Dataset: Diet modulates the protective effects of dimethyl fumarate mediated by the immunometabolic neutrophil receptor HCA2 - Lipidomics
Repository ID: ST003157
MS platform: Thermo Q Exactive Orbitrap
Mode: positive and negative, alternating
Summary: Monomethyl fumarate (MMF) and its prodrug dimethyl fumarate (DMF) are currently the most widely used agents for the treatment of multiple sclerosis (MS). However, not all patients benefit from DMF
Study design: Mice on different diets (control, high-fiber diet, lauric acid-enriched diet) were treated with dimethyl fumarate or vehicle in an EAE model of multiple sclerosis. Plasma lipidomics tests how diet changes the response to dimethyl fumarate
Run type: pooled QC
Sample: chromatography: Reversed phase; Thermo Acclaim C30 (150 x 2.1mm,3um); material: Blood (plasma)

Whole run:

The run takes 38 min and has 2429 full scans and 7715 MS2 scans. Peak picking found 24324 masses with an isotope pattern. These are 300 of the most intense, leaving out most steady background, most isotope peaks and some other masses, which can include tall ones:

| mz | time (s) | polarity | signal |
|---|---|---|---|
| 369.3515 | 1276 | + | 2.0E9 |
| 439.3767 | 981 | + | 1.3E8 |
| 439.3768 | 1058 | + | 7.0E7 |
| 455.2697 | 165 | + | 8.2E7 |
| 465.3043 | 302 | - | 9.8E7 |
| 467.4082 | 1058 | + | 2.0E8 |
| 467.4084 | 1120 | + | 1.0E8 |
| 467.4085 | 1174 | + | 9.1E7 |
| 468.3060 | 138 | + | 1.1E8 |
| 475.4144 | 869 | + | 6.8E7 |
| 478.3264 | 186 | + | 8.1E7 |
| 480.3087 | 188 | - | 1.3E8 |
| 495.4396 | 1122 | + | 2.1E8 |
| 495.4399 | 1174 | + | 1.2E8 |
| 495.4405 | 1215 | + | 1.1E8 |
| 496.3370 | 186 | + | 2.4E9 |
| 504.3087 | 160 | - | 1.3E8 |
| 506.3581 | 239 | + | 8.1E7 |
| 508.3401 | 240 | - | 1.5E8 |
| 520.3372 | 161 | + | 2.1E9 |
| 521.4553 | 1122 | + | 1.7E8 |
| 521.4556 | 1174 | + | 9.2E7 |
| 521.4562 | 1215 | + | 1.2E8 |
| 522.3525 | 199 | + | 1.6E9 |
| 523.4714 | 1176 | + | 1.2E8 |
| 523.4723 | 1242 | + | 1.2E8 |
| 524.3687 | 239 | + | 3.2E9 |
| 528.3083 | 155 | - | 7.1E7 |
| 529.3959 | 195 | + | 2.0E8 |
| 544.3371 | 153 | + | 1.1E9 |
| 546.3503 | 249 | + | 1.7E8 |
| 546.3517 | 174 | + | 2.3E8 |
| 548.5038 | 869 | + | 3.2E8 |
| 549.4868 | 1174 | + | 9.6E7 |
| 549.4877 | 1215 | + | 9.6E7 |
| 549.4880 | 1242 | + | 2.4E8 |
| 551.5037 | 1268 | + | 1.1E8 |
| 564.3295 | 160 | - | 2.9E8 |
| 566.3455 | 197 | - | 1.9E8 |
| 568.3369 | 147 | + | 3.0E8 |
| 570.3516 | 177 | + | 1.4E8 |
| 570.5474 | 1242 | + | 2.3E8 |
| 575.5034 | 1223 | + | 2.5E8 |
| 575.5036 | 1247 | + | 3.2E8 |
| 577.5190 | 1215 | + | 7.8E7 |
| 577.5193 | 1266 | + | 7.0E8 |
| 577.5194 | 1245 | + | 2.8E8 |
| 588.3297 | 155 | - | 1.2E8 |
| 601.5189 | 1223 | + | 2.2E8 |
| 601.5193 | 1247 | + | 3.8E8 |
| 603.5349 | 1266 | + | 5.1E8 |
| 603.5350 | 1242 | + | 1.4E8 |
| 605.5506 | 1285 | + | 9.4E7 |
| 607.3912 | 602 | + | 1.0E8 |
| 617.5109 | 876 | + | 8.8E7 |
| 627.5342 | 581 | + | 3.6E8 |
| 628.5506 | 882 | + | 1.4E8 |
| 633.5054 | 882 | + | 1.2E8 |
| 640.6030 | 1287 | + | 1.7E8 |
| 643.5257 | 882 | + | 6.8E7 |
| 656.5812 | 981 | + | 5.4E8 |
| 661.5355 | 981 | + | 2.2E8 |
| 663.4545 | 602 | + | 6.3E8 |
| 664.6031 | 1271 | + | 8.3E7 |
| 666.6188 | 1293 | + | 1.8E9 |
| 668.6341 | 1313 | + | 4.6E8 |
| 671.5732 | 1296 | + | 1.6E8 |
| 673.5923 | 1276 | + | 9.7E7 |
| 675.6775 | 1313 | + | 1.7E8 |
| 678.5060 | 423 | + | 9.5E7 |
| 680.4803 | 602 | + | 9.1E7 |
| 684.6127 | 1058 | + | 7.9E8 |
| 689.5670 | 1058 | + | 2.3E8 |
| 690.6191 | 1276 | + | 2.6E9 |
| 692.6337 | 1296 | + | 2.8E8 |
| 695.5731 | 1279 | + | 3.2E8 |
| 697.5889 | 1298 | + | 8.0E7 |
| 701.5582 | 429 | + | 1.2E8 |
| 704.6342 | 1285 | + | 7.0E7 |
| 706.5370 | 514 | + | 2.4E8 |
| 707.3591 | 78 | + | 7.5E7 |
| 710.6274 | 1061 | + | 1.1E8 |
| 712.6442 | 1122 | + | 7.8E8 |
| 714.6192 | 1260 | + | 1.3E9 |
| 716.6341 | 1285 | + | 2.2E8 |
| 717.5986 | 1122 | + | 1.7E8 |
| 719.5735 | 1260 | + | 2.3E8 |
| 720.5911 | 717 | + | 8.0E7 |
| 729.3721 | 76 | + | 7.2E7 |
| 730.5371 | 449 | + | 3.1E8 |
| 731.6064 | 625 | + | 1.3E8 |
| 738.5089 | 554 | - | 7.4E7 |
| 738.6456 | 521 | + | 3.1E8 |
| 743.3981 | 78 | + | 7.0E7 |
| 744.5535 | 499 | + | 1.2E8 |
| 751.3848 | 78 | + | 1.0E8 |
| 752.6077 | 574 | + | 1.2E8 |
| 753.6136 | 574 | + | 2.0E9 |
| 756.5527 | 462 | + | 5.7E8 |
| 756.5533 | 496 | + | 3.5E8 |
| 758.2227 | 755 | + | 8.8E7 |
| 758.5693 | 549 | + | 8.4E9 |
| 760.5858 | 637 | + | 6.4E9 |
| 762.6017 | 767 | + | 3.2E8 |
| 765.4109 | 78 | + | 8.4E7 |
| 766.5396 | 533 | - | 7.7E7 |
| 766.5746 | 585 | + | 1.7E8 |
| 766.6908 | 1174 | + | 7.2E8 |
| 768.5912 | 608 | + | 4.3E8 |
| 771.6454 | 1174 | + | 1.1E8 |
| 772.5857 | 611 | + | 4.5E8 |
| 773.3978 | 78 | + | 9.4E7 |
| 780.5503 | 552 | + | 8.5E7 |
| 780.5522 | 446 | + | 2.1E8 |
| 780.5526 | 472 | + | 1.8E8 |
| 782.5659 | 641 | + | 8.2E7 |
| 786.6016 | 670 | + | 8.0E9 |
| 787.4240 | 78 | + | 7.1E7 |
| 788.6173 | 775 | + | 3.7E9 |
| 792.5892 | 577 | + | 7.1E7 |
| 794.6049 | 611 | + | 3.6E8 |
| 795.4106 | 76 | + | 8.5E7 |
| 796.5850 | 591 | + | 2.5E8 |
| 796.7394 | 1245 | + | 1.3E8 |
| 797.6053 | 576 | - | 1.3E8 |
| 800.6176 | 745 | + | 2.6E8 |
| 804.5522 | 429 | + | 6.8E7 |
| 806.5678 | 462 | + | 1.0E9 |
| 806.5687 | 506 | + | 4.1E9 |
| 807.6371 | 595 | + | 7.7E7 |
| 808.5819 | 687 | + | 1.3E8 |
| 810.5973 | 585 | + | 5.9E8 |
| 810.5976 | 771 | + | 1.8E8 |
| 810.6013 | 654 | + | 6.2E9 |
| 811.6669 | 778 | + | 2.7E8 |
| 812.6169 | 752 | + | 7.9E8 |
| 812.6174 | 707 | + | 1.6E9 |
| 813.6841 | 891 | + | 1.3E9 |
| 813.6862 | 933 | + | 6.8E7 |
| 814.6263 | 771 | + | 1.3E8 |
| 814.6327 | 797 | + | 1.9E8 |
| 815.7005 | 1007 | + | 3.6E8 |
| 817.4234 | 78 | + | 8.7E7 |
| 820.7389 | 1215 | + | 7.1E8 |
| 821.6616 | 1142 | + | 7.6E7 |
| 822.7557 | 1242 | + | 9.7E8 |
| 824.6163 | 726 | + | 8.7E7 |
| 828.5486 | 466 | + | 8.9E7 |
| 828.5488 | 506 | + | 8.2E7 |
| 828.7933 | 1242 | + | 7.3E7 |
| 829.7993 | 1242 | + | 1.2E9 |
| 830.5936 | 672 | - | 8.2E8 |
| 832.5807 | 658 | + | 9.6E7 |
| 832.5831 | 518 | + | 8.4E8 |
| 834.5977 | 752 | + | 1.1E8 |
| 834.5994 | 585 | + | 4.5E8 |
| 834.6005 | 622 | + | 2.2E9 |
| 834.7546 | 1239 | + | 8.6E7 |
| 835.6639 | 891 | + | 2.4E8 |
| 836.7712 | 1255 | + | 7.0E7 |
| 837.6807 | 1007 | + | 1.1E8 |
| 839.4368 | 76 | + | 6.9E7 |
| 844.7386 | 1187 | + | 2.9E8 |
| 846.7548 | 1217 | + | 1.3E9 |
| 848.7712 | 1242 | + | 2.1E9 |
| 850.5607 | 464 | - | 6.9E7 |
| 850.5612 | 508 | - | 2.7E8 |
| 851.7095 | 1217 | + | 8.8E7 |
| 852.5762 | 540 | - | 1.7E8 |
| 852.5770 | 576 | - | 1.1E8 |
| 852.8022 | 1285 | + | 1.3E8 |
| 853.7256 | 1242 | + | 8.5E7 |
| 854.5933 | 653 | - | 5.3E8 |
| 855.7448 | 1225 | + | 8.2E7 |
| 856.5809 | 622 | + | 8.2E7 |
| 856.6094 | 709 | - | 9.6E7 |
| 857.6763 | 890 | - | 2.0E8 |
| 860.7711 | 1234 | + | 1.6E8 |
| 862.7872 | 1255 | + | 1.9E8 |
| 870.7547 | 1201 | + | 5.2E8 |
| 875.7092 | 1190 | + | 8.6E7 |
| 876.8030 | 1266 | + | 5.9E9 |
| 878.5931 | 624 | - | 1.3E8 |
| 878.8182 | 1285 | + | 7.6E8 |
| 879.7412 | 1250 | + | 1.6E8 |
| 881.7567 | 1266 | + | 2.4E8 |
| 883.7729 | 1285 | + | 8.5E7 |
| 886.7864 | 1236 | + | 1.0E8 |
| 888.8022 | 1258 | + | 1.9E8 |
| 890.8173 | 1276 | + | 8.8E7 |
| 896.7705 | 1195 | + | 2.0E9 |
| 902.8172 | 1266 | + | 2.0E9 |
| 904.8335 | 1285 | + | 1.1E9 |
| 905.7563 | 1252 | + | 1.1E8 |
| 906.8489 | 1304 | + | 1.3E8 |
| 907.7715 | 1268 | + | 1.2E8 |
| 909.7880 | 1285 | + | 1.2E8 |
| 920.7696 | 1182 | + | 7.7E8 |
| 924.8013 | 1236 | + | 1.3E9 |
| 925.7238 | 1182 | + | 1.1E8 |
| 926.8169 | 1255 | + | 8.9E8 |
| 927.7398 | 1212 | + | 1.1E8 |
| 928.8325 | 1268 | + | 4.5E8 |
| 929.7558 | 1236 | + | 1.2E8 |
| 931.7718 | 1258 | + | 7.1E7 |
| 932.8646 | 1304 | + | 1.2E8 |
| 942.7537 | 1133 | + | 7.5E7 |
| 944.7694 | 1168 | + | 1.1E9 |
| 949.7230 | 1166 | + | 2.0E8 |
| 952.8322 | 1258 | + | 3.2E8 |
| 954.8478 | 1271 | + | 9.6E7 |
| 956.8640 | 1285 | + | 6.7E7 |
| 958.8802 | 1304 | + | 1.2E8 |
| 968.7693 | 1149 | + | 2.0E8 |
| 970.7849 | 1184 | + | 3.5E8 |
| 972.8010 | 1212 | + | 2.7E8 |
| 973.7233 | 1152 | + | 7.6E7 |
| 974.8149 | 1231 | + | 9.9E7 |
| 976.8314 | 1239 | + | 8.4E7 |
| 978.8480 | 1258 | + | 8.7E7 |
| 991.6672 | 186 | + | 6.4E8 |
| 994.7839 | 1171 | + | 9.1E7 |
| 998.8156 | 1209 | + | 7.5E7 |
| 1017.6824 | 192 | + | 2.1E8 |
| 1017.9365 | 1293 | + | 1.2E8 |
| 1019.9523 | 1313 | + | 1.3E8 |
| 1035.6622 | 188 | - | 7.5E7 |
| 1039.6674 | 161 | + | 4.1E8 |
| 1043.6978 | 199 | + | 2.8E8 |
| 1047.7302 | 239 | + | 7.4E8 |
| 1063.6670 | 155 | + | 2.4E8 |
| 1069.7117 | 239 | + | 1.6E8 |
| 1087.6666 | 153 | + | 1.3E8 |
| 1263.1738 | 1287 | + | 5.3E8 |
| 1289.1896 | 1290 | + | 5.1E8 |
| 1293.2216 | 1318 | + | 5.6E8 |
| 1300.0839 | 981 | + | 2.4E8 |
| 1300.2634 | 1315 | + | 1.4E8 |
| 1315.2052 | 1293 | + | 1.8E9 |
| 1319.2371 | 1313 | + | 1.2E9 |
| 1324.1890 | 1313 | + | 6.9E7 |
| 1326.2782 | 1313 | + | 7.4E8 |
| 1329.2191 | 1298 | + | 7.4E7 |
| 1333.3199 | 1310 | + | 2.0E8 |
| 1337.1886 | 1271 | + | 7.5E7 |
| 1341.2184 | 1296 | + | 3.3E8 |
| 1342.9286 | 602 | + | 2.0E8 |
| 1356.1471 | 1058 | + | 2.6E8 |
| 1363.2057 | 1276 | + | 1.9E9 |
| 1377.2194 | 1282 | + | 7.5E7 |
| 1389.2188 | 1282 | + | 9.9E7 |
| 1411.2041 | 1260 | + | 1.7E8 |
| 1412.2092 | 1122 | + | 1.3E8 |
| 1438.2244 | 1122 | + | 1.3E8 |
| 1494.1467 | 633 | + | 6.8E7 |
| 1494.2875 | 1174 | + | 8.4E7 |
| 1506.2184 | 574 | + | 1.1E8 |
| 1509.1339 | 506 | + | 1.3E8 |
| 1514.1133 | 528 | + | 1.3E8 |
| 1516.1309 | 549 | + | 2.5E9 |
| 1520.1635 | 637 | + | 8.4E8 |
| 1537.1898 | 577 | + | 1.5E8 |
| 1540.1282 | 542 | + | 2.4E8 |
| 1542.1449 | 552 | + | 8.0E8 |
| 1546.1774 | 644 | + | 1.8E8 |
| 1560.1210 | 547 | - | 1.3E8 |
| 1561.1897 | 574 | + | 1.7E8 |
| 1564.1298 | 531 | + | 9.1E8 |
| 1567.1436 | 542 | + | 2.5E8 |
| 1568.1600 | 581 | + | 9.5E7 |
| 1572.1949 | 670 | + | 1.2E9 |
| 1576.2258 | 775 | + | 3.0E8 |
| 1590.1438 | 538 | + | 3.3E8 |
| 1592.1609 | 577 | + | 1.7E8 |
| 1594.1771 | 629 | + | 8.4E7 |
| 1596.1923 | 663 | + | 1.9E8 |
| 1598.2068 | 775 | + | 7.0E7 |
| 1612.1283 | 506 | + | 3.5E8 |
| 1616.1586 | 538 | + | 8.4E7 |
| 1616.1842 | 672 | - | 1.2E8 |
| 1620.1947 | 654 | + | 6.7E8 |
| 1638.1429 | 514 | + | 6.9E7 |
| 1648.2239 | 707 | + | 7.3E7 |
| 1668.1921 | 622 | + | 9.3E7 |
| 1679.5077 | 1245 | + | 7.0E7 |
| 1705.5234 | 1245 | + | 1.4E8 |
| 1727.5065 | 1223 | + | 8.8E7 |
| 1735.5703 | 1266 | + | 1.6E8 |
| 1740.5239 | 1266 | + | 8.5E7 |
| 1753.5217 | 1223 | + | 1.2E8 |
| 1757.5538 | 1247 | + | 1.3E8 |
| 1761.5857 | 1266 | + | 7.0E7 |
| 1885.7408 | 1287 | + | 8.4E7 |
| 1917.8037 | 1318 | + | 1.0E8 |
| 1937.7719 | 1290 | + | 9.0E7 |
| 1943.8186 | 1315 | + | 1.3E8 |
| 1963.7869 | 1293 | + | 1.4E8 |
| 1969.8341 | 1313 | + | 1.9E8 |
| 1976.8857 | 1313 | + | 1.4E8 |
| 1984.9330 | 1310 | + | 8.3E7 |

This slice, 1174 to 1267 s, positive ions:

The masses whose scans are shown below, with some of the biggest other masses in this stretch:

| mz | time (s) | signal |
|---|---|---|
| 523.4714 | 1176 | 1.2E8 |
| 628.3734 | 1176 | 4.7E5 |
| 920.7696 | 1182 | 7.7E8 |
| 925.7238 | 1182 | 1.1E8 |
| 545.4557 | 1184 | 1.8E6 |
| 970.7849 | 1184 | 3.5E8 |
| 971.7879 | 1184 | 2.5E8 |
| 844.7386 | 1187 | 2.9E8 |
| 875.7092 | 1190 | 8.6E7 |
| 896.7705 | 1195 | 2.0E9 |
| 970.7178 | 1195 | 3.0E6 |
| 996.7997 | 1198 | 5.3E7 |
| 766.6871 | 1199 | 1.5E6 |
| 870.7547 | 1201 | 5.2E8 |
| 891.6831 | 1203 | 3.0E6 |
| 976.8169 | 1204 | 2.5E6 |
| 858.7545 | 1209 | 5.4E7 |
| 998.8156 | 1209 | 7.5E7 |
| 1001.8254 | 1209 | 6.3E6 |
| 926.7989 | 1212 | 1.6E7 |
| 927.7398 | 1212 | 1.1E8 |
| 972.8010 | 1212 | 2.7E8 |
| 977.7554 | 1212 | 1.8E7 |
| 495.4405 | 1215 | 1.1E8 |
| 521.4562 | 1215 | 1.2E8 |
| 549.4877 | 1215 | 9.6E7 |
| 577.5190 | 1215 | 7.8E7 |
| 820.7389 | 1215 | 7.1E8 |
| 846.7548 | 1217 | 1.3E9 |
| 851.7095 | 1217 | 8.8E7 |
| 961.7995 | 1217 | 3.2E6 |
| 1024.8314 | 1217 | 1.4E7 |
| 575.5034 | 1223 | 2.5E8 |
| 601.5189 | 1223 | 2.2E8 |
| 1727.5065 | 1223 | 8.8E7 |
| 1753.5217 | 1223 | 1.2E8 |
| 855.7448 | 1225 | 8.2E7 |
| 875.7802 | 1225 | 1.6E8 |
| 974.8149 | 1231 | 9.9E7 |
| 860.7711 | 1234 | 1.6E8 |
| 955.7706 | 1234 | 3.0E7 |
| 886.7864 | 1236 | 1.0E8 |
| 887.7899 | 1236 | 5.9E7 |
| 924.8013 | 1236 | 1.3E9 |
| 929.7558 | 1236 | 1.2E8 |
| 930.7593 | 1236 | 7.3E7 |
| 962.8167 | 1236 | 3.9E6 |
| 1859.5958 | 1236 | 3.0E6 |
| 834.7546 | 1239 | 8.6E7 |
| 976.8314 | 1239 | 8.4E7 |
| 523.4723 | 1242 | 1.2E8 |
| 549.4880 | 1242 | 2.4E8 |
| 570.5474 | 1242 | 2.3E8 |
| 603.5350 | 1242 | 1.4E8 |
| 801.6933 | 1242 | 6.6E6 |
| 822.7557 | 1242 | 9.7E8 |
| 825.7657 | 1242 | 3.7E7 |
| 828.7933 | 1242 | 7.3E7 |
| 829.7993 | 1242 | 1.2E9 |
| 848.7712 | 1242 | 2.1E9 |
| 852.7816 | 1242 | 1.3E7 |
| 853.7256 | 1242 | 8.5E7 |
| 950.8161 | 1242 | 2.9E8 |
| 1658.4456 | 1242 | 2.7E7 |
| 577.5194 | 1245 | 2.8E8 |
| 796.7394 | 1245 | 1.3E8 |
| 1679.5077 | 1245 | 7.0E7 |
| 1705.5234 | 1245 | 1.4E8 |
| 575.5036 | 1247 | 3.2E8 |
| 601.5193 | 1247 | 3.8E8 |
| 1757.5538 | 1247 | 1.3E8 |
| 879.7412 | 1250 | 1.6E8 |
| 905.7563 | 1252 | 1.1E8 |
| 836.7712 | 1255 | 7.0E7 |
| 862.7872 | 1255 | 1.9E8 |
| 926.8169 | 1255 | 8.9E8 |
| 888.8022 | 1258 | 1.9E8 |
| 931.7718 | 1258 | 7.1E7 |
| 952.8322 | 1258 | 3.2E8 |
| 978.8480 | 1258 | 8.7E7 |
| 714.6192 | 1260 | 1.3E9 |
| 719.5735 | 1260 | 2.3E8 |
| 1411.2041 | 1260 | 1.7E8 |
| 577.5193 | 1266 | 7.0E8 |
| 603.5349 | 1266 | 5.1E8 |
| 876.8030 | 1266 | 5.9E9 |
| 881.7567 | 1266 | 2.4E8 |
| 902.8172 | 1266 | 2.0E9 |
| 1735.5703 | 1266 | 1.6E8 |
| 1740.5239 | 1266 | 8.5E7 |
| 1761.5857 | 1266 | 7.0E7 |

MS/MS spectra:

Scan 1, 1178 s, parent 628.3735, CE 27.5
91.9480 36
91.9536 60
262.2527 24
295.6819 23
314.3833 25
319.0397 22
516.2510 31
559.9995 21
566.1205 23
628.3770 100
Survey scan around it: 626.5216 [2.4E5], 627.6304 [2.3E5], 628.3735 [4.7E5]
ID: Ion formula probably C38H50N3O5+. Much of the strong signal is not assigned to this ion.

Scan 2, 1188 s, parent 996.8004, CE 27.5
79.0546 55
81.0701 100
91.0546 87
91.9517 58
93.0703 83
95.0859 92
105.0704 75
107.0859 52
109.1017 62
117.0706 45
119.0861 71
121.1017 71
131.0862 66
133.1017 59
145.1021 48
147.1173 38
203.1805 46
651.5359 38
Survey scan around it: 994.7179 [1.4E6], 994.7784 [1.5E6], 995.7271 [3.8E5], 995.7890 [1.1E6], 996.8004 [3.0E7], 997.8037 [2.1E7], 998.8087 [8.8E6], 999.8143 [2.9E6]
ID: Ion formula probably C65H106NO6+.
Peak formulas, by exact mass:
- 79.0546: C6H7+
- 81.0701: C6H9+
- 91.0546: C7H7+
- 93.0703: C7H9+
- 95.0859: C7H11+
- 105.0704: C8H9+
- 107.0859: C8H11+
- 109.1017: C8H13+
- 117.0706: C9H9+
- 119.0861: C9H11+
- 121.1017: C9H13+
- 131.0862: C10H11+
- 133.1017: C10H13+
- 145.1021: C11H13+
- 147.1173: C11H15+
- 203.1805: C15H23+
- 651.5359: C43H71O4+

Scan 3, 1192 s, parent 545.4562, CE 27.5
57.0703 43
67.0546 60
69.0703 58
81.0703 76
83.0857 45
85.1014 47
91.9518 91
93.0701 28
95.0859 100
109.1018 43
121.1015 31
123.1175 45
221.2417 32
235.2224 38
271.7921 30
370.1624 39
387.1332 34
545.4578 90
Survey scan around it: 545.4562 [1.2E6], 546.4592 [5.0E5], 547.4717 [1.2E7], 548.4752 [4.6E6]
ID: Ion formula C33H62NaO4+; adduct and structure open. Another ion of the same compound would help confirm this. (p = 0.94).
Peak formulas, by exact mass:
- 57.0703: C4H9+
- 67.0546: C5H7+
- 69.0703: C5H9+
- 81.0703: C6H9+
- 83.0857: C6H11+
- 85.1014: C6H13+
- 93.0701: C7H9+
- 95.0859: C7H11+
- 109.1018: C8H13+
- 121.1015: C9H13+
- 123.1175: C9H15+
- 545.4578: precursor

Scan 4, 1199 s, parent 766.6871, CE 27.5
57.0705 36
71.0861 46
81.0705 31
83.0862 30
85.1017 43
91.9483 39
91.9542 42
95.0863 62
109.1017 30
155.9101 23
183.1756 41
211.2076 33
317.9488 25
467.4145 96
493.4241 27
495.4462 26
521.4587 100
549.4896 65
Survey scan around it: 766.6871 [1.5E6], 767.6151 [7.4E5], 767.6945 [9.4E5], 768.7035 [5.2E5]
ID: Ion C47H92NO6+, likely [M+NH4]+ of C47H88O6; structure open. (p = 0.96). Class: Glycerolipids.
Peak formulas, by exact mass:
- 57.0705: C4H9+
- 71.0861: C5H11+
- 81.0705: C6H9+
- 83.0862: C6H11+
- 85.1017: C6H13+
- 95.0863: C7H11+
- 109.1017: C8H13+
- 183.1756: C12H23O+
- 211.2076: C14H27O+
- 467.4145: C29H55O4+
- 493.4241: C31H57O4+
- 495.4462: C31H59O4+
- 521.4587: C33H61O4+
- 549.4896: C35H65O4+

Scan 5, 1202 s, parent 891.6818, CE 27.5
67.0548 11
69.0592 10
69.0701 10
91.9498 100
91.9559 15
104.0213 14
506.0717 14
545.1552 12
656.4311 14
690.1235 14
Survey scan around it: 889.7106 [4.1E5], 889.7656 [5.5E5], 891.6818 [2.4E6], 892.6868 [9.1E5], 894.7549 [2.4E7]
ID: Ion formula probably C55H96KO6+. Another ion of the same compound would help confirm this. Much of the strong signal is not assigned to this ion.

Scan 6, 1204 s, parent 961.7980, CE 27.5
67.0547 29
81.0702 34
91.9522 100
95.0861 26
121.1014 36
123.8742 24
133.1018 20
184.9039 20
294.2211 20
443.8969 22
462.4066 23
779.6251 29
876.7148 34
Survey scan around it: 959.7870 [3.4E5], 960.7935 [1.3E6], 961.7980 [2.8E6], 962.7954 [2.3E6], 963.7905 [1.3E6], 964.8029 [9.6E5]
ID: Ion formula probably C61H105N2O6+. Another ion of the same compound would help confirm this. (p = 0.60).
Peak formulas, by exact mass:
- 67.0547: C5H7+
- 81.0702: C6H9+
- 95.0861: C7H11+
- 121.1014: C9H13+
- 133.1018: C10H13+
- 294.2211: C21H28N+
- 779.6251: C50H83O6+
- 876.7148: C56H94NO6+ (loss of C5H11N)

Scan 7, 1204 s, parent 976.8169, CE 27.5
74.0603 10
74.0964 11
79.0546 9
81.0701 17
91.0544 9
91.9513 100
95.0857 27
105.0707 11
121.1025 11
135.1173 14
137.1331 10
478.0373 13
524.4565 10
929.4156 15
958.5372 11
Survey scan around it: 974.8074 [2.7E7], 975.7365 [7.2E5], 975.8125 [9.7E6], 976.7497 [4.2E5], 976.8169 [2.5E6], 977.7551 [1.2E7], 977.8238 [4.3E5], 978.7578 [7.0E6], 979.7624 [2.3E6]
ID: Fragments with one fitting formula: 137.1331 C10H17+, 135.1173 C10H15+, 121.1025 C9H13+, 105.0707 C8H9+, 95.0857 C7H11+, 91.0544 C7H7+, 81.0701 C6H9+, 79.0546 C6H7+, 74.0964 C4H12N+, 74.0603 C3H8NO+. No formula scored well. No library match.

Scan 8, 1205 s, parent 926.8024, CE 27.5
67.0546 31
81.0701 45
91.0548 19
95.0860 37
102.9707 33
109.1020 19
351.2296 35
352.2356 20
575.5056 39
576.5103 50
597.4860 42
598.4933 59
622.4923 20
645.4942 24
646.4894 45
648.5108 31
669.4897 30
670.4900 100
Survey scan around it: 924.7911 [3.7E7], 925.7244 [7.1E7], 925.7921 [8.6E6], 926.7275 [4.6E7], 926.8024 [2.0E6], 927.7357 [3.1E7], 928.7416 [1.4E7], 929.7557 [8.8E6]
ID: Ion formula probably C59H106NO6+. The selected precursor is its M+2 isotope peak. (p = 0.75) The spectrum may be mixed.

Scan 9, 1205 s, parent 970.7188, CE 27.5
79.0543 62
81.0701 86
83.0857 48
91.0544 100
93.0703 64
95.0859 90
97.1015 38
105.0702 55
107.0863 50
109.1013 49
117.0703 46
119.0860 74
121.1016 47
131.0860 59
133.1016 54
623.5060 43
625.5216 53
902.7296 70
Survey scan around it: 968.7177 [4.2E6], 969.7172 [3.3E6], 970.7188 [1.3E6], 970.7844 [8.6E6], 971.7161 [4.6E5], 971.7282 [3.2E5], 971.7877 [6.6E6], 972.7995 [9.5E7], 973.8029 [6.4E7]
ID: Fragments with one fitting formula: 133.1016 C10H13+, 131.0860 C10H11+, 121.1016 C9H13+, 119.0860 C9H11+, 117.0703 C9H9+, 109.1013 C8H13+, 107.0863 C8H11+, 105.0702 C8H9+, 97.1015 C7H13+, 95.0859 C7H11+, 93.0703 C7H9+, 91.0544 C7H7+, 83.0857 C6H11+, 81.0701 C6H9+, 79.0543 C6H7+. No formula scored well. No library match. The spectrum may be mixed.

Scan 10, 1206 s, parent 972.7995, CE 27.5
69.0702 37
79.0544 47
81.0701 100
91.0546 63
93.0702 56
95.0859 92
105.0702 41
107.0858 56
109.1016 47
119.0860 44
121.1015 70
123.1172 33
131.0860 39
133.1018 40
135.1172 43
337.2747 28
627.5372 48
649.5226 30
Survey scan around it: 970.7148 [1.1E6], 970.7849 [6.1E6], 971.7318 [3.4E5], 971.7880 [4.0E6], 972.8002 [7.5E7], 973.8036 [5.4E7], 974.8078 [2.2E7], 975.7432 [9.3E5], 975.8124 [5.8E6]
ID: Lipid: TG 60:10 (C63H102O6, [M+NH4]+).
Peak formulas, by exact mass:
- 69.0702: C5H9+
- 79.0544: C6H7+
- 81.0701: C6H9+
- 91.0546: C7H7+
- 93.0702: C7H9+
- 95.0859: C7H11+
- 105.0702: C8H9+
- 107.0858: C8H11+
- 109.1016: C8H13+
- 119.0860: C9H11+
- 121.1015: C9H13+
- 123.1172: C9H15+
- 131.0860: C10H11+
- 133.1018: C10H13+
- 135.1172: C10H15+
- 337.2747: C21H37O3+
- 627.5372: C41H71O4+
- 649.5226: C43H69O4+

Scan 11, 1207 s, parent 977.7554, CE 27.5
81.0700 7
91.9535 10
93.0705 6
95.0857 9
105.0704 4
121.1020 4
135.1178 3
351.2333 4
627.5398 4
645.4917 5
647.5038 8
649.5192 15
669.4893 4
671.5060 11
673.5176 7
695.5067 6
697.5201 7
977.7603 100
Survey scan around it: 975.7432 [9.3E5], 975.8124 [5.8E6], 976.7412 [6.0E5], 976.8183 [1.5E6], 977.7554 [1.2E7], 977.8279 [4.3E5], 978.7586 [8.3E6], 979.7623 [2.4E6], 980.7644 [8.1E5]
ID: Comes out with scan 10, and together they fit one molecule, C63H102O6, as [M+NH4]+ there and [M+Na]+ here. That would make the ion C63H102NaO6+.
Peak formulas, by exact mass:
- 81.0700: C6H9+
- 93.0705: C7H9+
- 95.0857: C7H11+
- 105.0704: C8H9+
- 121.1020: C9H13+
- 135.1178: C10H15+
- 627.5398: C41H71O4+
- 977.7603: precursor

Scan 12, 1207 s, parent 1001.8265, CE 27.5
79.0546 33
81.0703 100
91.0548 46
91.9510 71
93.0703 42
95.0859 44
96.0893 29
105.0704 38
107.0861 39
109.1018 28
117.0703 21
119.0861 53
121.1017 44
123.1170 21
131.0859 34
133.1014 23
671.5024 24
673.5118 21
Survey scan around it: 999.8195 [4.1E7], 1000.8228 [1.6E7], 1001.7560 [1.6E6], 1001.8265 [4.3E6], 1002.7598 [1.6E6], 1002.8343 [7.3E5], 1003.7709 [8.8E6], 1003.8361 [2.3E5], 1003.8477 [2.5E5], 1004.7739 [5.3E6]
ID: Ion formula probably C64H109N2O6+. Another ion of the same compound would help confirm this. (p = 0.74).
Peak formulas, by exact mass:
- 79.0546: C6H7+
- 81.0703: C6H9+
- 91.0548: C7H7+
- 93.0703: C7H9+
- 95.0859: C7H11+
- 105.0704: C8H9+
- 107.0861: C8H11+
- 109.1018: C8H13+
- 117.0703: C9H9+
- 119.0861: C9H11+
- 121.1017: C9H13+
- 123.1170: C9H15+
- 131.0859: C10H11+
- 133.1014: C10H13+
- 673.5118: C44H67NO4+•

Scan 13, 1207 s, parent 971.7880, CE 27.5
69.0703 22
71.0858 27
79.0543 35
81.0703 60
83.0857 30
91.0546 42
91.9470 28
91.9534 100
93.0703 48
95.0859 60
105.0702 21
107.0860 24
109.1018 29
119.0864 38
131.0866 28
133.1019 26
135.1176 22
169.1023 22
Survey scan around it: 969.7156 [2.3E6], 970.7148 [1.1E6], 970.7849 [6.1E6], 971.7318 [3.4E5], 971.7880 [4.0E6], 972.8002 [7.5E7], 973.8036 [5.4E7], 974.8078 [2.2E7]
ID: Fragments with one fitting formula: 169.1023 C13H13+, 135.1176 C10H15+, 133.1019 C10H13+, 131.0866 C10H11+, 119.0864 C9H11+, 109.1018 C8H13+, 107.0860 C8H11+, 105.0702 C8H9+, 95.0859 C7H11+, 93.0703 C7H9+, 91.0546 C7H7+, 83.0857 C6H11+, 81.0703 C6H9+, 79.0543 C6H7+, 71.0858 C5H11+, 69.0703 C5H9+. No formula scored well. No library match.

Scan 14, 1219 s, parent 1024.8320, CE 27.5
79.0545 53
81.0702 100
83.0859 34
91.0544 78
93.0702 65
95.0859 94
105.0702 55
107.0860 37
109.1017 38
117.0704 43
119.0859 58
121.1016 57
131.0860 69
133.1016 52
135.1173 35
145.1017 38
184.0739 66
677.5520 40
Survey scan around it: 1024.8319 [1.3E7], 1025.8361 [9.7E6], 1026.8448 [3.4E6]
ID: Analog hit: TG 58:8 | [M+NH4]+ | delta +76.0313 | +C6H4. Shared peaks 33, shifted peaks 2. Likely C67H106O6, observed as [M+NH4]+. The scaffold is a hypothesis.
Peak formulas, by exact mass:
- 91.0544: C7H7+
- 93.0702: C7H9+
- 95.0859: C7H11+
- 105.0702: C8H9+
- 107.0860: C8H11+
- 109.1017: C8H13+
- 117.0704: C9H9+
- 119.0859: C9H11+
- 121.1016: C9H13+
- 131.0860: C10H11+
- 133.1016: C10H13+
- 135.1173: C10H15+
- 145.1017: C11H13+
- 677.5520: C45H73O4+

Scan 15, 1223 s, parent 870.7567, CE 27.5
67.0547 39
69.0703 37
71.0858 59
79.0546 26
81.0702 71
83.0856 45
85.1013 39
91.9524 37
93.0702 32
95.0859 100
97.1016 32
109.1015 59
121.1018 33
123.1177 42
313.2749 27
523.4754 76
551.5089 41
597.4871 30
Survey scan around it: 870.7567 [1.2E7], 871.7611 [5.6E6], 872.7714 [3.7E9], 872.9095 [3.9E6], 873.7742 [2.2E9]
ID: Ion formula C55H100NO6+; adduct and structure open. (p = 1.00).
Peak formulas, by exact mass:
- 67.0547: C5H7+
- 69.0703: C5H9+
- 71.0858: C5H11+
- 79.0546: C6H7+
- 81.0702: C6H9+
- 83.0856: C6H11+
- 85.1013: C6H13+
- 93.0702: C7H9+
- 95.0859: C7H11+
- 97.1016: C7H13+
- 109.1015: C8H13+
- 121.1018: C9H13+
- 123.1177: C9H15+
- 313.2749: C19H37O3+
- 523.4754: C33H63O4+
- 597.4871: C39H65O4+

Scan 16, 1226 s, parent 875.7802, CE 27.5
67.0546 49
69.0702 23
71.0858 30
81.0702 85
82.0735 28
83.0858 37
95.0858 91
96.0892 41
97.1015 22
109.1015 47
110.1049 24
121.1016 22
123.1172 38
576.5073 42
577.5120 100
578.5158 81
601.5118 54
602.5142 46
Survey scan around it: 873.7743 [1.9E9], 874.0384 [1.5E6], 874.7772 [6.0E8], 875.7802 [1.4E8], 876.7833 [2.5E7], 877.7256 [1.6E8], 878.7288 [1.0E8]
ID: Ion formula C54H103N2O6+; adduct and structure open. Another ion of the same compound would help confirm this. (p = 0.93).
Peak formulas, by exact mass:
- 67.0546: C5H7+
- 69.0702: C5H9+
- 71.0858: C5H11+
- 81.0702: C6H9+
- 83.0858: C6H11+
- 95.0858: C7H11+
- 97.1015: C7H13+
- 109.1015: C8H13+
- 121.1016: C9H13+
- 123.1172: C9H15+
- 577.5120: C36H67NO4+•
- 578.5158: C36H68NO4+
- 601.5118: C38H67NO4+•
- 602.5142: C38H68NO4+

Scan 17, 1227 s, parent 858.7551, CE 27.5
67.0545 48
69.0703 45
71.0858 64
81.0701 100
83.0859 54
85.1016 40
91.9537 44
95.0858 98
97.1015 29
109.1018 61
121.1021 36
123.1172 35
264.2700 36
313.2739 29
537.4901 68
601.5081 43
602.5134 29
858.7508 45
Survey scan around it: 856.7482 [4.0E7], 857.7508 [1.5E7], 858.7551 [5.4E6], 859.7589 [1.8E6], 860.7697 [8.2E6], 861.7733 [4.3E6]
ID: Ion formula C54H100NO6+; adduct and structure open. (p = 0.94).
Peak formulas, by exact mass:
- 67.0545: C5H7+
- 69.0703: C5H9+
- 71.0858: C5H11+
- 81.0701: C6H9+
- 83.0859: C6H11+
- 85.1016: C6H13+
- 95.0858: C7H11+
- 97.1015: C7H13+
- 109.1018: C8H13+
- 121.1021: C9H13+
- 123.1172: C9H15+
- 264.2700: C18H34N+
- 313.2739: C19H37O3+
- 537.4901: C34H65O4+
- 601.5081: C38H67NO4+•
- 602.5134: C38H68NO4+
- 858.7508: precursor

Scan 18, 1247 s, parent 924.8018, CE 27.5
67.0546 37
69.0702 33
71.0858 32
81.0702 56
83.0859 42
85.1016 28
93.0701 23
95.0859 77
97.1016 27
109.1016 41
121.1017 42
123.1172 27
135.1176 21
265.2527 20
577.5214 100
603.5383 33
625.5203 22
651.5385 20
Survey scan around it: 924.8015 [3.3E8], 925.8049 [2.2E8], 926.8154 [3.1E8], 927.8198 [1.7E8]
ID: Level 3: TG 56:6 | C59H102O6 | [M+NH4]+.
Peak formulas, by exact mass:
- 67.0546: C5H7+
- 69.0702: C5H9+
- 71.0858: C5H11+
- 81.0702: C6H9+
- 83.0859: C6H11+
- 85.1016: C6H13+
- 93.0701: C7H9+
- 95.0859: C7H11+
- 97.1016: C7H13+
- 109.1016: C8H13+
- 121.1017: C9H13+
- 123.1172: C9H15+
- 135.1176: C10H15+
- 265.2527: C18H33O+
- 577.5214: C37H69O4+
- 603.5383: C39H71O4+
- 625.5203: C41H69O4+
- 651.5385: C43H71O4+

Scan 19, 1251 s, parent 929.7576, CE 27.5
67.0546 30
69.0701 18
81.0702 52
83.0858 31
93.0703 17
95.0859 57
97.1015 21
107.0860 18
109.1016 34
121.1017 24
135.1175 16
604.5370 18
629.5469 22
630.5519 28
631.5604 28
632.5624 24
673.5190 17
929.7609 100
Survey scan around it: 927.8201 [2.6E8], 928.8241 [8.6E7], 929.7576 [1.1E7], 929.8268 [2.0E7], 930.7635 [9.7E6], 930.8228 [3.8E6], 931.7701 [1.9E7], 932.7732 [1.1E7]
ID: Comes out with scan 18, and the two masses fit one molecule, C59H102O6, as [M+NH4]+ there and [M+Na]+ here. That would make the ion C59H102NaO6+.
Peak formulas, by exact mass:
- 67.0546: C5H7+
- 69.0701: C5H9+
- 81.0702: C6H9+
- 83.0858: C6H11+
- 93.0703: C7H9+
- 95.0859: C7H11+
- 97.1015: C7H13+
- 107.0860: C8H11+
- 109.1016: C8H13+
- 121.1017: C9H13+
- 135.1175: C10H15+
- 629.5469: C39H74NaO4+
- 673.5190: C43H70NaO4+
- 929.7609: precursor

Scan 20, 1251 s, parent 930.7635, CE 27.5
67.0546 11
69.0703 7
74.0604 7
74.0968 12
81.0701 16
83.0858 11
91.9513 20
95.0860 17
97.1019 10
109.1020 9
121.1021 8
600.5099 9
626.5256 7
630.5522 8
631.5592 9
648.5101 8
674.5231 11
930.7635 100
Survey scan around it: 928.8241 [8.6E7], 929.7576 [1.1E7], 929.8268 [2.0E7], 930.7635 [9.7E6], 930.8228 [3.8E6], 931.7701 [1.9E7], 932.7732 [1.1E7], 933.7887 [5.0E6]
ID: Ion formula C59H102NaO6+; adduct and structure open. The selected precursor is its M+1 isotope peak. (p = 0.91)

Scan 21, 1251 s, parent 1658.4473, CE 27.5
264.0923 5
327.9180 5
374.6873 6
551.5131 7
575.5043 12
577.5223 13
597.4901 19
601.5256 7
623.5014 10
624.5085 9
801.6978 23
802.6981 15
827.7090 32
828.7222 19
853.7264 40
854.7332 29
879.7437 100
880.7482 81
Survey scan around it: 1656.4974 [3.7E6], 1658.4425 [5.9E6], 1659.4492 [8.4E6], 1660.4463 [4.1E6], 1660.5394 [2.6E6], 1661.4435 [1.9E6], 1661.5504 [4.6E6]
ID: Ion formula probably C106H193O12+. Another ion of the same compound would help confirm this. Much of the strong signal is not assigned to this ion.

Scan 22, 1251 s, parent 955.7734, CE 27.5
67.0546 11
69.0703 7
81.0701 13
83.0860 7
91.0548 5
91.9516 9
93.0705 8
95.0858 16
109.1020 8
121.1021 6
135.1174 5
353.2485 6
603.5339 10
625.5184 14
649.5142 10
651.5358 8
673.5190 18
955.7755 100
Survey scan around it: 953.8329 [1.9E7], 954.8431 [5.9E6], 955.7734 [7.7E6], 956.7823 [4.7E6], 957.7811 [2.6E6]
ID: Ion formula probably C61H104NaO6+.
Peak formulas, by exact mass:
- 67.0546: C5H7+
- 69.0703: C5H9+
- 81.0701: C6H9+
- 83.0860: C6H11+
- 91.0548: C7H7+
- 93.0705: C7H9+
- 95.0858: C7H11+
- 109.1020: C8H13+
- 121.1021: C9H13+
- 135.1174: C10H15+
- 649.5142: C41H70NaO4+
- 955.7755: precursor

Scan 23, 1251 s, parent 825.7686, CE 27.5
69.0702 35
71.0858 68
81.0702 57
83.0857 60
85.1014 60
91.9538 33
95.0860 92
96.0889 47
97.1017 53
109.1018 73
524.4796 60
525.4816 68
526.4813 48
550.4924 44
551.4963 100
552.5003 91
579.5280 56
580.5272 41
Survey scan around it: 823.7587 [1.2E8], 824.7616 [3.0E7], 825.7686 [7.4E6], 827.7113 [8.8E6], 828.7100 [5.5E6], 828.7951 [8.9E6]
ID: Ion formula probably C50H101N2O6+. Another ion of the same compound would help confirm this. (p = 0.73).
Peak formulas, by exact mass:
- 69.0702: C5H9+
- 71.0858: C5H11+
- 81.0702: C6H9+
- 83.0857: C6H11+
- 85.1014: C6H13+
- 95.0860: C7H11+
- 97.1017: C7H13+
- 109.1018: C8H13+
- 526.4813: C32H64NO4+
- 552.5003: C34H66NO4+

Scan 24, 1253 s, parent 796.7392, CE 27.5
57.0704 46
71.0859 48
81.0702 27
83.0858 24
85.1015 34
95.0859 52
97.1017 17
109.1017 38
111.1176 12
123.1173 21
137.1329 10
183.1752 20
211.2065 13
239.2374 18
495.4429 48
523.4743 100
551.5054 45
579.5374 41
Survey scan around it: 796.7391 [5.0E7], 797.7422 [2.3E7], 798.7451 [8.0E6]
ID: Level 3: TG 46:0 | C49H94O6 | [M+NH4]+.
Peak formulas, by exact mass:
- 57.0704: C4H9+
- 71.0859: C5H11+
- 81.0702: C6H9+
- 83.0858: C6H11+
- 85.1015: C6H13+
- 95.0859: C7H11+
- 97.1017: C7H13+
- 109.1017: C8H13+
- 111.1176: C8H15+
- 123.1173: C9H15+
- 137.1329: C10H17+
- 183.1752: C12H23O+
- 211.2065: C14H27O+
- 239.2374: C16H31O+
- 495.4429: C31H59O4+
- 523.4743: C33H63O4+
- 551.5054: C35H67O4+
- 579.5374: C37H71O4+

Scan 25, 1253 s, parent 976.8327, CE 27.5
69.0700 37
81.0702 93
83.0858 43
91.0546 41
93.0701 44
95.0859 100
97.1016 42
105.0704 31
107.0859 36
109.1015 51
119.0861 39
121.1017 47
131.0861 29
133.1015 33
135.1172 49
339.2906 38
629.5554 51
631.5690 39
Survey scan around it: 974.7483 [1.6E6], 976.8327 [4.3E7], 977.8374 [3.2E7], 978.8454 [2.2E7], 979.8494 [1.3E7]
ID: Ion formula C63H110NO6+; adduct and structure open. (p = 0.99).
Peak formulas, by exact mass:
- 69.0700: C5H9+
- 81.0702: C6H9+
- 83.0858: C6H11+
- 91.0546: C7H7+
- 93.0701: C7H9+
- 95.0859: C7H11+
- 97.1016: C7H13+
- 105.0704: C8H9+
- 107.0859: C8H11+
- 109.1015: C8H13+
- 119.0861: C9H11+
- 121.1017: C9H13+
- 131.0861: C10H11+
- 133.1015: C10H13+
- 135.1172: C10H15+
- 339.2906: C21H39O3+
- 631.5690: C41H75O4+

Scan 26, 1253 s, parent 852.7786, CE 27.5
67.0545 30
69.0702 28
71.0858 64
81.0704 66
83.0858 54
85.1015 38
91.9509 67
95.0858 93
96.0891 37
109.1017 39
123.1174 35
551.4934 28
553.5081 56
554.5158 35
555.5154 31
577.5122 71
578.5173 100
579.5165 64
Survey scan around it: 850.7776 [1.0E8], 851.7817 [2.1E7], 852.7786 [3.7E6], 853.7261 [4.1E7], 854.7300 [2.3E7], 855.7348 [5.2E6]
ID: Fragments with one fitting formula: 123.1174 C9H15+, 109.1017 C8H13+, 95.0858 C7H11+, 85.1015 C6H13+, 83.0858 C6H11+, 81.0704 C6H9+, 71.0858 C5H11+, 69.0702 C5H9+, 67.0545 C5H7+. No formula scored well. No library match.

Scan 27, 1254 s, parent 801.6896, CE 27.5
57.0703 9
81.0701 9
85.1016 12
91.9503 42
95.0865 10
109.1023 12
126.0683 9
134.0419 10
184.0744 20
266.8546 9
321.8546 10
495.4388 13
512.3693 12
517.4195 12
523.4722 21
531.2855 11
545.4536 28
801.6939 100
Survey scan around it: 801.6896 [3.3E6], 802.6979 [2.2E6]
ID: Elutes with scan 24, and the two masses fit one molecule, C49H94O6, as [M+NH4]+ there and [M+Na]+ here. Without that clue: Fragments with one fitting formula: 109.1023 C8H13+, 95.0865 C7H11+, 85.1016 C6H13+, 81.0701 C6H9+, 57.0703 C4H9+. No formula scored well. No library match.

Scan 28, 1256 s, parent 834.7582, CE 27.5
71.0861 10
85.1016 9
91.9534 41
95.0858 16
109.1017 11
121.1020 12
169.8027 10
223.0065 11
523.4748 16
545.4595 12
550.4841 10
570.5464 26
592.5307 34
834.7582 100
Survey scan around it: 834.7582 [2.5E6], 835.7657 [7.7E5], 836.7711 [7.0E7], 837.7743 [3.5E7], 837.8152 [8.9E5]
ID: Ion formula probably C52H100NO6+. (p = 0.58).
Peak formulas, by exact mass:
- 71.0861: C5H11+
- 85.1016: C6H13+
- 95.0858: C7H11+
- 109.1017: C8H13+
- 121.1020: C9H13+
- 523.4748: C33H63O4+
- 550.4841: C34H64NO4+
- 570.5464: C35H72NO4+
- 592.5307: C37H70NO4+
- 834.7582: precursor

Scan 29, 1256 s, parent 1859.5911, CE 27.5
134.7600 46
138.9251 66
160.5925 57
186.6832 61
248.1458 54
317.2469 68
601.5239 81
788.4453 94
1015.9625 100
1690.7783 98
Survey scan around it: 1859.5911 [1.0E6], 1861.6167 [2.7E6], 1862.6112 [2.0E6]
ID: Ion formula C120H212NO12+; adduct and structure open. Another ion of the same compound would help confirm this. Much of the strong signal is not assigned to this ion.

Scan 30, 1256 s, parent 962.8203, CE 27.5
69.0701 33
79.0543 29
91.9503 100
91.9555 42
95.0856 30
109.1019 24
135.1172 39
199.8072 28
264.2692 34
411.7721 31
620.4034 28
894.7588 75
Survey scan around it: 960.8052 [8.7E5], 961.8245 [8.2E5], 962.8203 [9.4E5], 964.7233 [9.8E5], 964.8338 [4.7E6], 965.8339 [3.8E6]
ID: Ion formula probably C60H109NNaO6+. Another ion of the same compound would help confirm this.

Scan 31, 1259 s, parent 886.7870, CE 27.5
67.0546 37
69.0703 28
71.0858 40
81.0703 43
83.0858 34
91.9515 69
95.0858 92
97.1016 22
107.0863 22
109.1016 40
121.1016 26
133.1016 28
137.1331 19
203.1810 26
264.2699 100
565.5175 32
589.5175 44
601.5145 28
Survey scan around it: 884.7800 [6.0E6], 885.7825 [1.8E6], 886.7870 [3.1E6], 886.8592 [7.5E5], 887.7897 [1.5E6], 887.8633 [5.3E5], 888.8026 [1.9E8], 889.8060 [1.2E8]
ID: Ion formula probably C56H104NO6+. (p = 0.89). Class: Glycerolipids.
Peak formulas, by exact mass:
- 67.0546: C5H7+
- 69.0703: C5H9+
- 71.0858: C5H11+
- 81.0703: C6H9+
- 83.0858: C6H11+
- 95.0858: C7H11+
- 97.1016: C7H13+
- 107.0863: C8H11+
- 109.1016: C8H13+
- 121.1016: C9H13+
- 133.1016: C10H13+
- 137.1331: C10H17+
- 203.1810: C15H23+
- 264.2699: C18H34N+
- 565.5175: C36H69O4+
- 589.5175: C38H69O4+

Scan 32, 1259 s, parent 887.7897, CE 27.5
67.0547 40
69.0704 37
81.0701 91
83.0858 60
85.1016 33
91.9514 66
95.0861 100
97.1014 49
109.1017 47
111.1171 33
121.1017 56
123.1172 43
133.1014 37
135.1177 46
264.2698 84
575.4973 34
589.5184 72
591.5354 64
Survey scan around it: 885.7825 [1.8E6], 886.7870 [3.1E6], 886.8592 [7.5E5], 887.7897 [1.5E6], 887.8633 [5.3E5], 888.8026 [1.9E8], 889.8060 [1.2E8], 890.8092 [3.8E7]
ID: Ion formula C56H104NO6+; adduct and structure open. The selected precursor is its M+1 isotope peak. (p = 0.95)

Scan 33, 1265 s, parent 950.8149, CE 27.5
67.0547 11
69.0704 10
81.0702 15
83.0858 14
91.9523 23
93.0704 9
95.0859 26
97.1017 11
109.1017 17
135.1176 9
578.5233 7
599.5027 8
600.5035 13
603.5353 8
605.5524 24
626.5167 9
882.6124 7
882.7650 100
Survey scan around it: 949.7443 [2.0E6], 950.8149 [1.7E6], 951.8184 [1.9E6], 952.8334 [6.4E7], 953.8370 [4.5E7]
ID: Ion formula C59H109NNaO6+; adduct and structure open. Another ion of the same compound would help confirm this. (p = 0.91).
Peak formulas, by exact mass:
- 67.0547: C5H7+
- 69.0704: C5H9+
- 81.0702: C6H9+
- 83.0858: C6H11+
- 93.0704: C7H9+
- 95.0859: C7H11+
- 97.1017: C7H13+
- 109.1017: C8H13+
- 135.1176: C10H15+
- 600.5035: C38H66NO4+

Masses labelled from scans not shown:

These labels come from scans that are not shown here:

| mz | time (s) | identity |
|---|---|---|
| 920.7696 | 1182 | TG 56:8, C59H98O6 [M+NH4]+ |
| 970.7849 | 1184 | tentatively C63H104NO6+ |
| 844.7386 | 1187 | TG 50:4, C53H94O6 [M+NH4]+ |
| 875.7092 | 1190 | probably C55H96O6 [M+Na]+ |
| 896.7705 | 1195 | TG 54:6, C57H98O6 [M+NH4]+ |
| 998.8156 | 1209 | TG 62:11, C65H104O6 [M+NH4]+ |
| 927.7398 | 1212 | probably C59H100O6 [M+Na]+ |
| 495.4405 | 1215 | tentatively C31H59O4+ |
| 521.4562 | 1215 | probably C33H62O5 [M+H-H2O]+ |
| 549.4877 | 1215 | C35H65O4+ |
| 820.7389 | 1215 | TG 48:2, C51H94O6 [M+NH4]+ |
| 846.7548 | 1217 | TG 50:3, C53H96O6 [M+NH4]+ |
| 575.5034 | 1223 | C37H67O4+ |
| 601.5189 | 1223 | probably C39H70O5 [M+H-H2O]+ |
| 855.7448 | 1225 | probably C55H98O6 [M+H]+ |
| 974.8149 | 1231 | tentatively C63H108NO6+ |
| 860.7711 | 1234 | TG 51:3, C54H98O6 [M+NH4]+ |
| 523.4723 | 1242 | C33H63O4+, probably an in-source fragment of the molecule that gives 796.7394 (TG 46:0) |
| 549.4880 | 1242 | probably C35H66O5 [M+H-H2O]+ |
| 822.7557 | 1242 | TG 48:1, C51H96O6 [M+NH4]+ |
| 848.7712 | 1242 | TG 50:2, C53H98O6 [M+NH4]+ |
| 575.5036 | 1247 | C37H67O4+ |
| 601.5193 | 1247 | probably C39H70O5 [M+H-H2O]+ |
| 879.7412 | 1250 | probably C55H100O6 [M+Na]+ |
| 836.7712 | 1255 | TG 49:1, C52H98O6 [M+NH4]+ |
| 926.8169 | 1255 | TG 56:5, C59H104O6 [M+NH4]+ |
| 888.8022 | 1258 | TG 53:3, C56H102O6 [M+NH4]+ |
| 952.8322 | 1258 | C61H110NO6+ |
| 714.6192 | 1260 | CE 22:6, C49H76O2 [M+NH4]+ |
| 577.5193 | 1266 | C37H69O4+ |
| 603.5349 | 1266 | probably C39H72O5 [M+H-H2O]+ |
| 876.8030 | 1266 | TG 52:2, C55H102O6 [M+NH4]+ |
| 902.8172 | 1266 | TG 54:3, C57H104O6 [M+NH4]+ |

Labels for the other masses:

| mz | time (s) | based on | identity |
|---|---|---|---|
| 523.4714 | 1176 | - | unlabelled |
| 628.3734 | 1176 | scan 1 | tentatively C38H50N3O5+ (the spectrum may be mixed) |
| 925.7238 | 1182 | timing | probably [M+Na]+ of the molecule that gives 920.7696 (TG 56:8) |
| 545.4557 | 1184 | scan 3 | probably C33H62NaO4+ |
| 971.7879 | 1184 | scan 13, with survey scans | probably an isotope peak of 970.7849 |
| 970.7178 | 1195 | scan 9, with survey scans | probably an isotope peak of 969.7147 |
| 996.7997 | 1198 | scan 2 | tentatively C65H106NO6+ |
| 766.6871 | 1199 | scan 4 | probably C47H88O6 [M+NH4]+ |
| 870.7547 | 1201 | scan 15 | C55H100NO6+ |
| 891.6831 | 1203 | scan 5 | tentatively C55H96KO6+ (the spectrum may be mixed) |
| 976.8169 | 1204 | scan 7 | unlabelled |
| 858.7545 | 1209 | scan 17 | C54H100NO6+ |
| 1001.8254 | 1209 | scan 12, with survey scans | probably an isotope peak of 998.8156, and not the ion that its scan alone suggests |
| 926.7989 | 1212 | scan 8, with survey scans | probably an isotope peak of 922.7855 |
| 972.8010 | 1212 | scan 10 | TG 60:10, C63H102O6 [M+NH4]+ |
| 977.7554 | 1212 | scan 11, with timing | probably [M+Na]+ of the molecule that gives 972.8010 (TG 60:10) |
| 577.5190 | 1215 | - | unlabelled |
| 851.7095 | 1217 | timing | probably [M+Na]+ of the molecule that gives 846.7548 (TG 50:3) |
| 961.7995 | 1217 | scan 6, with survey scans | probably an isotope peak of 960.8000, and not the ion that its scan alone suggests |
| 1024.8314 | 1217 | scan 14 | probably C67H106O6 [M+NH4]+ |
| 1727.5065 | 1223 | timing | probably [2M+NH4]+ of the molecule that gives 855.7448 (C55H98O6) |
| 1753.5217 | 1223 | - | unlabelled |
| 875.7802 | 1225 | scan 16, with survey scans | probably an isotope peak of 872.7713, and not the ion that its scan alone suggests |
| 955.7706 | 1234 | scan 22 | tentatively C61H104NaO6+ |
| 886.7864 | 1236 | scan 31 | tentatively C56H104NO6+ |
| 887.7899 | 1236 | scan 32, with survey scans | probably an isotope peak of 886.7864 |
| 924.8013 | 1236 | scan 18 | TG 56:6, C59H102O6 [M+NH4]+ |
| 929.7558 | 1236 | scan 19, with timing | probably [M+Na]+ of the molecule that gives 924.8013 (TG 56:6) |
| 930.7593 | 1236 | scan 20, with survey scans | probably an isotope peak of 929.7558 |
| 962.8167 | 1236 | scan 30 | tentatively C60H109NNaO6+ |
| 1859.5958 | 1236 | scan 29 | probably C120H212NO12+ (the spectrum may be mixed) |
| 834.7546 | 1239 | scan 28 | tentatively C52H100NO6+ |
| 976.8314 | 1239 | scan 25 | C63H110NO6+ |
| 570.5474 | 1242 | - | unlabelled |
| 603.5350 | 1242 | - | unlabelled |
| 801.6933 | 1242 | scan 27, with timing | probably [M+Na]+ of the molecule that gives 796.7394 (TG 46:0) |
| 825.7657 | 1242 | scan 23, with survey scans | probably an isotope peak of 822.7557, and not the ion that its scan alone suggests |
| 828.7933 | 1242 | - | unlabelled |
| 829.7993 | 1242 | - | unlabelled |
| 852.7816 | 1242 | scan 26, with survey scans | probably an isotope peak of 848.7712 |
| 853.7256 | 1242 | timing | probably [M+Na]+ of the molecule that gives 848.7712 (TG 50:2) |
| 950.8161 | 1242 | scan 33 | probably C59H109NNaO6+ |
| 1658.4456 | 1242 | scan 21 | tentatively C106H193O12+ (the spectrum may be mixed) |
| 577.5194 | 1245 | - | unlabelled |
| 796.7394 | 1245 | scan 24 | TG 46:0, C49H94O6 [M+NH4]+ |
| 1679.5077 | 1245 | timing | probably [2M+NH4]+ of the molecule that gives 848.7712 (TG 50:2) |
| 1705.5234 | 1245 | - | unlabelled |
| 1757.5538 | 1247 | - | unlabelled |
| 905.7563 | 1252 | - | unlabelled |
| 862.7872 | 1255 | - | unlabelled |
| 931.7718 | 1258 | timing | probably [M+Na]+ of the molecule that gives 926.8169 (TG 56:5) |
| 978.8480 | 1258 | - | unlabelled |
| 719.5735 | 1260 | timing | probably [M+Na]+ of the molecule that gives 714.6192 (CE 22:6) |
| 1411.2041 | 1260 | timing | probably [2M+NH4]+ of the molecule that gives 714.6192 (CE 22:6) |
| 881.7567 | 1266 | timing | probably [M+Na]+ of the molecule that gives 876.8030 (TG 52:2) |
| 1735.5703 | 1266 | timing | probably [2M+NH4]+ of the molecule that gives 876.8030 (TG 52:2) |
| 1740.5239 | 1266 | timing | probably [2M+Na]+ of the molecule that gives 876.8030 (TG 52:2) |
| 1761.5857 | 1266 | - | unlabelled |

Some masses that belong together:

- At 1182 s, 2 masses probably come from one molecule, TG 56:8 (C59H98O6): 920.7696 [M+NH4]+ and 925.7238 [M+Na]+.
- At 1212 s, 2 masses probably come from one molecule, TG 60:10 (C63H102O6): 972.8010 [M+NH4]+ and 977.7554 [M+Na]+.
- At 1217 s, 2 masses probably come from one molecule, TG 50:3 (C53H96O6): 846.7548 [M+NH4]+ and 851.7095 [M+Na]+.
- At 1225 s, 2 masses probably come from one molecule, C55H98O6: 855.7448 [M+H]+ and 1727.5065 [2M+NH4]+.
- At 1236 s, 2 masses probably come from one molecule, TG 56:6 (C59H102O6): 924.8013 [M+NH4]+ and 929.7558 [M+Na]+.
- At 1242 s, 3 masses probably come from one molecule, TG 50:2 (C53H98O6): 848.7712 [M+NH4]+, 853.7256 [M+Na]+ and 1679.5077 [2M+NH4]+.
- At 1245 s, 3 masses probably come from one molecule, TG 46:0 (C49H94O6): 796.7394 [M+NH4]+, 801.6933 [M+Na]+ and 523.4723 fragment.
- At 1255 s, 2 masses probably come from one molecule, TG 56:5 (C59H104O6): 926.8169 [M+NH4]+ and 931.7718 [M+Na]+.
- At 1260 s, 3 masses probably come from one molecule, CE 22:6 (C49H76O2): 714.6192 [M+NH4]+, 719.5735 [M+Na]+ and 1411.2041 [2M+NH4]+.
- At 1266 s, 4 masses probably come from one molecule, TG 52:2 (C55H102O6): 876.8030 [M+NH4]+, 881.7567 [M+Na]+, 1740.5239 [2M+Na]+ and 1735.5703 [2M+NH4]+.